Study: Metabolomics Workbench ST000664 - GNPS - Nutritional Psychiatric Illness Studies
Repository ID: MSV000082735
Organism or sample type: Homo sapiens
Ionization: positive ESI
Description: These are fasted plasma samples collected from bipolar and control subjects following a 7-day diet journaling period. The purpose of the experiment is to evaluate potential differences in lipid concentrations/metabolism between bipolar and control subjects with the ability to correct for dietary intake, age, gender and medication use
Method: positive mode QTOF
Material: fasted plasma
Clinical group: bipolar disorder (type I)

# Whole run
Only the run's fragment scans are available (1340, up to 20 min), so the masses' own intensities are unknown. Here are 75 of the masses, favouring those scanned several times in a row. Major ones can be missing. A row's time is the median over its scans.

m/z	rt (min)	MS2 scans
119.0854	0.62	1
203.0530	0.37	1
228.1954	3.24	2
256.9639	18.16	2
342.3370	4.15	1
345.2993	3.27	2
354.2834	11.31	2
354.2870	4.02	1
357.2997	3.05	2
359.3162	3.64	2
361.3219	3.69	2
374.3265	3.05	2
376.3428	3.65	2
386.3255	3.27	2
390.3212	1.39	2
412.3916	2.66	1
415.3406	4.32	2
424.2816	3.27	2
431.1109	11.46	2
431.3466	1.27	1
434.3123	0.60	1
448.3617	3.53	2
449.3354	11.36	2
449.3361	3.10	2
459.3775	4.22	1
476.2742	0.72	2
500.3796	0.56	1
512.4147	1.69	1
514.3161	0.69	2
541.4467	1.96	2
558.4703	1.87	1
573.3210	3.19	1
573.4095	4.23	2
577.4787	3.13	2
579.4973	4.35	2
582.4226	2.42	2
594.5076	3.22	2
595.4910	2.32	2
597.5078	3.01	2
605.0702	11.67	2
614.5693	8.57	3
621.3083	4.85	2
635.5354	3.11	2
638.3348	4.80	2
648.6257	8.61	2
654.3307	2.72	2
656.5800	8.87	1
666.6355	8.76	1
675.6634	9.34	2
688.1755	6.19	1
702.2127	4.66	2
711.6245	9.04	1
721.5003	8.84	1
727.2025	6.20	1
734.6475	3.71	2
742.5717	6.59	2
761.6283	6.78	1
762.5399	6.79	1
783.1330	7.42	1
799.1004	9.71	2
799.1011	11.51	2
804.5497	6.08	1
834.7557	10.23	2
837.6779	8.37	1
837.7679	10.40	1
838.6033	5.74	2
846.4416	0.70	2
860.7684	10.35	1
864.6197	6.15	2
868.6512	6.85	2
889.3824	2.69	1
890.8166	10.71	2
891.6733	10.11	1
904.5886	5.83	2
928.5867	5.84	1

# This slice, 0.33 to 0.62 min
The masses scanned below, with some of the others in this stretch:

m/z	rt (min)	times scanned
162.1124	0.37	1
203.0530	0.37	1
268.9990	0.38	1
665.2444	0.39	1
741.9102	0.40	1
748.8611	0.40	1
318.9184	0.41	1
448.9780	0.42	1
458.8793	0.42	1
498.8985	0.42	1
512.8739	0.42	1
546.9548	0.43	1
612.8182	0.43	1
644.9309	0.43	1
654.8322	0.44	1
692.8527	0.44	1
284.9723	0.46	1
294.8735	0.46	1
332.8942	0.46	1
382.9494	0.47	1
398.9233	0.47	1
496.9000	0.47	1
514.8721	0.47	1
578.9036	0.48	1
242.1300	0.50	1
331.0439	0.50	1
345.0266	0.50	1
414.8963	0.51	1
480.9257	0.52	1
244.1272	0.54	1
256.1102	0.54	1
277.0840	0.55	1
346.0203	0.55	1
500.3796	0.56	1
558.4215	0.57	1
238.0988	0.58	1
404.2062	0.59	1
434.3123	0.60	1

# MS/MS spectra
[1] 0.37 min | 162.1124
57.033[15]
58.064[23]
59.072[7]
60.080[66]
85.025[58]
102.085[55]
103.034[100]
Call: Putatively Carnitine (C7H15NO3, [M+H]+): C[N+](C)(C)CC(O)CC(=O)[O-] Stereochemistry is not determined.
Annotated peaks:
- 57.033 C3H5O+
- 58.064 C3H8N+ dimethyliminium
- 60.080 C3H10N+ protonated trimethylamine

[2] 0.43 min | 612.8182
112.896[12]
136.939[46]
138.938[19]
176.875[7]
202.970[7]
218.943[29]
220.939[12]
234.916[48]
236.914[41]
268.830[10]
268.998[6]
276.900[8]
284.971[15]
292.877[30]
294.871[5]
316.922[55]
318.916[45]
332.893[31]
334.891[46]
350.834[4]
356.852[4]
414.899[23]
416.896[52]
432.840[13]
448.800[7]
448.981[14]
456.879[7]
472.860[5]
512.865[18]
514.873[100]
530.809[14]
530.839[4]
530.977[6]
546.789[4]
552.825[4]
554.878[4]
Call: Likely inorganic or metal-containing ion. Estimated probability 0.80.

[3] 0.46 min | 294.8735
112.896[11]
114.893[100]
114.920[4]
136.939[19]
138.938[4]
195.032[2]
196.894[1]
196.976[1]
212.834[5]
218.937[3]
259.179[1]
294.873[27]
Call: Likely inorganic or metal-containing ion. Estimated probability 0.80.

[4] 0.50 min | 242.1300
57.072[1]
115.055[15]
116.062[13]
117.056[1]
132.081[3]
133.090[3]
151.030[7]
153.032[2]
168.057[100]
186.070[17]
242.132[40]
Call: [M+H]+ of C13H20ClNO: threo-Dihydrobupropion, CC(NC(C)(C)C)C(O)c1cccc(Cl)c1. Estimated probability 0.94.
Annotated peaks:
- 115.055 C9H7+
- 168.057 C9H11ClN+
- 186.070 C9H13ClNO+ from *NC(C)C(O)c1cccc(Cl)c1
- 242.132 C13H21ClNO+ (precursor)
Structure candidates for C13H20ClNO [M+H]+, most likely first:
- threo-Dihydrobupropion, CC(NC(C)(C)C)C(O)c1cccc(Cl)c1 (0.94)
- other (0.06)

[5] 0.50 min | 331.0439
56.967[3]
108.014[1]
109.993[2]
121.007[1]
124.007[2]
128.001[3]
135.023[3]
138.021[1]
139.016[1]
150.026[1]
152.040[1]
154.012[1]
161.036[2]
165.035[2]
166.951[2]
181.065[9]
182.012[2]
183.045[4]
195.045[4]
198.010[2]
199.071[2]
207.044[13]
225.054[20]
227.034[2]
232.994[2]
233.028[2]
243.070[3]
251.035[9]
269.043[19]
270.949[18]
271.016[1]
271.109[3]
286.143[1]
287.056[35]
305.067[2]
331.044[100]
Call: Ion formula probably C16H11O8+. This scan alone may not settle the call. Estimated probability 0.72.
Annotated peaks:
- 181.065 C13H9O+
- 183.045 C12H7O2+
- 195.045 C13H7O2+
- 225.054 C14H9O3+
- 227.034 C13H7O4+
- 269.043 C15H9O5+
- 287.056 C15H11O6+
- 331.044 C16H11O8+ (precursor)
Structure candidates for C16H10O8 [M+H]+, most likely first:
- 2-(2,6-dicarboxyphenyl)benzene-1,3-dicarboxylic acid, O=C(O)c1cccc(C(=O)O)c1-c1c(C(=O)O)cccc1C(=O)O (0.10)
- other (0.90)

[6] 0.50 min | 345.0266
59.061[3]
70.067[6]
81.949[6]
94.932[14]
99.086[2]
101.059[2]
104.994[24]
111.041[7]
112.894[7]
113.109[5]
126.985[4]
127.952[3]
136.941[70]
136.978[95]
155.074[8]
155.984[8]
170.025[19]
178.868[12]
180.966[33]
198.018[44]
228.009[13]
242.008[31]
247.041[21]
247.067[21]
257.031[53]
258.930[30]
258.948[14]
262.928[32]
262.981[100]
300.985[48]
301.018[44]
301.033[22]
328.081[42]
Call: Likely inorganic or metal-containing ion. Estimated probability 0.80.

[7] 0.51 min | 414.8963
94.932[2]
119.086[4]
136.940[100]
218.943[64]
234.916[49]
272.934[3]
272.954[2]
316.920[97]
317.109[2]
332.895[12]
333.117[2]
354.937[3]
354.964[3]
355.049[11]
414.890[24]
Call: Likely inorganic or metal-containing ion. Estimated probability 0.80.

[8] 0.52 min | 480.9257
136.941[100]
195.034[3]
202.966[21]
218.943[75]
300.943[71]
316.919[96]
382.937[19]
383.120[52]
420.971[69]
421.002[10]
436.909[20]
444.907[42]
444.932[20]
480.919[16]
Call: Likely inorganic or metal-containing ion. This scan alone may not settle the call. Estimated probability 0.57.

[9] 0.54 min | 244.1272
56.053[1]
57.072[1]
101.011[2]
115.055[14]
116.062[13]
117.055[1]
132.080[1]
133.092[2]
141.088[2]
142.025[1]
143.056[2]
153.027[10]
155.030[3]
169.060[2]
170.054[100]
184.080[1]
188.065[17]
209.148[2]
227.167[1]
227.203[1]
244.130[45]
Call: Precursor loses C4H8 to 188.065. No formula scored well. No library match.

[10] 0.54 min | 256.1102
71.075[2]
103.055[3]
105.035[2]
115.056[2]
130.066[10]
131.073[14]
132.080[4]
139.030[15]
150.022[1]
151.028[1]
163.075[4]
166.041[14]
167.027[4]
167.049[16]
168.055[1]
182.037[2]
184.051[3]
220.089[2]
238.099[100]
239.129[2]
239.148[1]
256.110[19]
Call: C13H18ClNO2, seen as [M+H]+. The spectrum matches Radafaxine, CC1(C)COC(O)(c2cccc(Cl)c2)C(C)N1 (MSI level 2). Alternative with the same formula: hydroxybupropion (CC(NC(C)(C)CO)C(=O)c1cccc(Cl)c1). (Organoheterocyclic compounds / Oxazinanes).
Annotated peaks:
- 103.055 C8H7+
- 130.066 C9H8N+
- 132.080 C9H10N+
- 139.030 C8H8Cl+
- 166.041 C9H9ClN+
- 167.027 C9H8ClO+
- 182.037 C9H9ClNO+
- 220.089 C13H15ClN+
- 238.099 C13H17ClNO+
- 256.110 C13H19ClNO2+ (precursor)

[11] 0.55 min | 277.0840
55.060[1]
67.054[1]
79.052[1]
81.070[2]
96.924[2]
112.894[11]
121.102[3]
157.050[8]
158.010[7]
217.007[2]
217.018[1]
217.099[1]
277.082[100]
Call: By mass alone: 121.102 C9H13+, 81.070 C6H9+. No formula scored well. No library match.

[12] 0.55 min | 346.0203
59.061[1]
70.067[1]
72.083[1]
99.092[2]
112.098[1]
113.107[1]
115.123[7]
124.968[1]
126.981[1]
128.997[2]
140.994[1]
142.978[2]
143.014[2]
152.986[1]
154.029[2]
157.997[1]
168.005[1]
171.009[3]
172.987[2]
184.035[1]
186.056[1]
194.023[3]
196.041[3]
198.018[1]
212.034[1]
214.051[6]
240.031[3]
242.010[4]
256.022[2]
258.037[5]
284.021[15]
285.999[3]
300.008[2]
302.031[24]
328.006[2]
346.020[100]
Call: Likely metal adduct ion. Estimated probability 0.65.

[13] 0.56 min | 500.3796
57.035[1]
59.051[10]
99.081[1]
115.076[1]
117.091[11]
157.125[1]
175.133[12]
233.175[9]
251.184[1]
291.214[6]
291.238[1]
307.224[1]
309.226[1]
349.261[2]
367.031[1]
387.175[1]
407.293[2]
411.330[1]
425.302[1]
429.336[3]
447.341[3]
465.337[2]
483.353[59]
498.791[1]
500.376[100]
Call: [M+NH4]+ of C24H50O9; a weak lead is PPG (8), CC(O)COC(C)COC(C)COC(C)COC(C)COC(C)COC(C)COC(C)CO or something close to it. Estimated probability 0.67. Class: Organooxygen compounds.
Annotated peaks:
- 117.091 C6H13O2+
- 175.133 C9H19O3+
- 233.175 C12H25O4+
- 483.353 C24H51O9+
- 500.376 C24H54NO9+ (precursor)
Structure candidates for C24H50O9 [M+NH4]+, most likely first:
- PPG (8), CC(O)COC(C)COC(C)COC(C)COC(C)COC(C)COC(C)COC(C)CO (0.19)
- CC(O)COC(C)COC(C)COC(C)COCC(C)OCC(C)OCC(C)OCC(C)O (0.07)
- OCCCOCCCOCCCOCCCOCCCOCCCOCCCOCCCO (0.06)
- other (0.68)

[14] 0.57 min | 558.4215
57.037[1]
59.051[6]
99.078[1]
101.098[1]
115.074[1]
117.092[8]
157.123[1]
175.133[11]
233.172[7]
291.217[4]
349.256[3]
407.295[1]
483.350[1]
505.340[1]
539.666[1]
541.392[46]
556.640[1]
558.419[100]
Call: [M+NH4]+ of C27H56O10; best candidate, uncertain: PPG (9), CC(O)COC(C)COC(C)COC(C)COC(C)COC(C)COC(C)COC(C)COC(C)CO. Estimated probability 0.67.
Annotated peaks:
- 117.092 C6H13O2+
- 175.133 C9H19O3+
- 291.217 C15H31O5+
- 541.392 C27H57O10+
- 558.419 C27H60NO10+ (precursor)
Structure candidates for C27H56O10 [M+NH4]+, most likely first:
- PPG (9), CC(O)COC(C)COC(C)COC(C)COC(C)COC(C)COC(C)COC(C)COC(C)CO (0.67)
- other (0.33)

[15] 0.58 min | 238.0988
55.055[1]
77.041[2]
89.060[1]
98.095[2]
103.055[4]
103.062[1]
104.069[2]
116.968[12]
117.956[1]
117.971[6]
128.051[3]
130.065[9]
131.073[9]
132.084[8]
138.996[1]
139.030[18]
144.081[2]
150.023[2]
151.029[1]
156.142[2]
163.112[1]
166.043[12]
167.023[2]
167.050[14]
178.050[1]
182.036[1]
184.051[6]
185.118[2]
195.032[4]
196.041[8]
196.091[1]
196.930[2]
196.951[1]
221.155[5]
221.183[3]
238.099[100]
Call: Comes out with scan 10, and the two masses fit one molecule, C13H18ClNO2, as [M+H]+ there and [M+H-H2O]+ here. So this ion is probably C13H17ClNO+.
Annotated peaks:
- 55.055 C4H7+
- 98.095 C6H12N+
- 103.055 C8H7+
- 128.051 C9H6N+
- 130.065 C9H8N+
- 138.996 C7H4ClO+
- 139.030 C8H8Cl+
- 144.081 C10H10N+
- 163.112 C11H15O+
- 166.043 C9H9ClN+
- 182.036 C9H9ClNO+
- 238.099 C13H17ClNO+ (precursor)

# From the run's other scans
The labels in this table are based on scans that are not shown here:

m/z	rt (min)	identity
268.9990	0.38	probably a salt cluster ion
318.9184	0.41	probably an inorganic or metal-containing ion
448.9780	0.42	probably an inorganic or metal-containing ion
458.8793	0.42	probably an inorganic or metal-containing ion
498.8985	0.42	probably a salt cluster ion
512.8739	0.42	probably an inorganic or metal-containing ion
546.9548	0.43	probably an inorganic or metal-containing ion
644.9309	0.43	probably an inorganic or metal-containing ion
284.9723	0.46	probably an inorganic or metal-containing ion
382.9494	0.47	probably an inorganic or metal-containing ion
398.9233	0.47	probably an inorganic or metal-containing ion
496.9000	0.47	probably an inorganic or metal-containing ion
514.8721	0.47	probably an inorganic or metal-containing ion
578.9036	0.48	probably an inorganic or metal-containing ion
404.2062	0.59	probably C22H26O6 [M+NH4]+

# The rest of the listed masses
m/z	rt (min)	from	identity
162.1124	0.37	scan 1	putatively Carnitine, C7H15NO3 [M+H]+
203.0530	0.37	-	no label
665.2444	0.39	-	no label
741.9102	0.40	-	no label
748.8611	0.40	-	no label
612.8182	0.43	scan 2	probably an inorganic or metal-containing ion
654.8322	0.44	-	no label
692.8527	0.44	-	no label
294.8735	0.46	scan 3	probably an inorganic or metal-containing ion
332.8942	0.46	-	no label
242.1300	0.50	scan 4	threo-Dihydrobupropion, C13H20ClNO [M+H]+
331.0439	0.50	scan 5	tentatively C16H11O8+
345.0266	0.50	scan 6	probably an inorganic or metal-containing ion
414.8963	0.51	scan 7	probably an inorganic or metal-containing ion
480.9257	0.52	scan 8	probably an inorganic or metal-containing ion
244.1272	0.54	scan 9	no label
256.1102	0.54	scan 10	putatively Radafaxine or an isomer, C13H18ClNO2 [M+H]+
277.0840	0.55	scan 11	no label
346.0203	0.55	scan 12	probably a metal adduct ion
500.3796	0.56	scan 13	tentatively PPG (8) or an isomer, C24H50O9 [M+NH4]+, usually a lab contaminant
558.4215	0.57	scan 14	tentatively PPG (9), C27H56O10 [M+NH4]+, usually a lab contaminant
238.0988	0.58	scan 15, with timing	probably [M+H-H2O]+ of the molecule that gives 256.1102 (putatively Radafaxine or an isomer)
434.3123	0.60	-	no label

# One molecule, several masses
- At 0.54 min, 2 masses probably come from one molecule, putatively Radafaxine or an isomer (C13H18ClNO2): 256.1102 [M+H]+ and 238.0988 [M+H-H2O]+.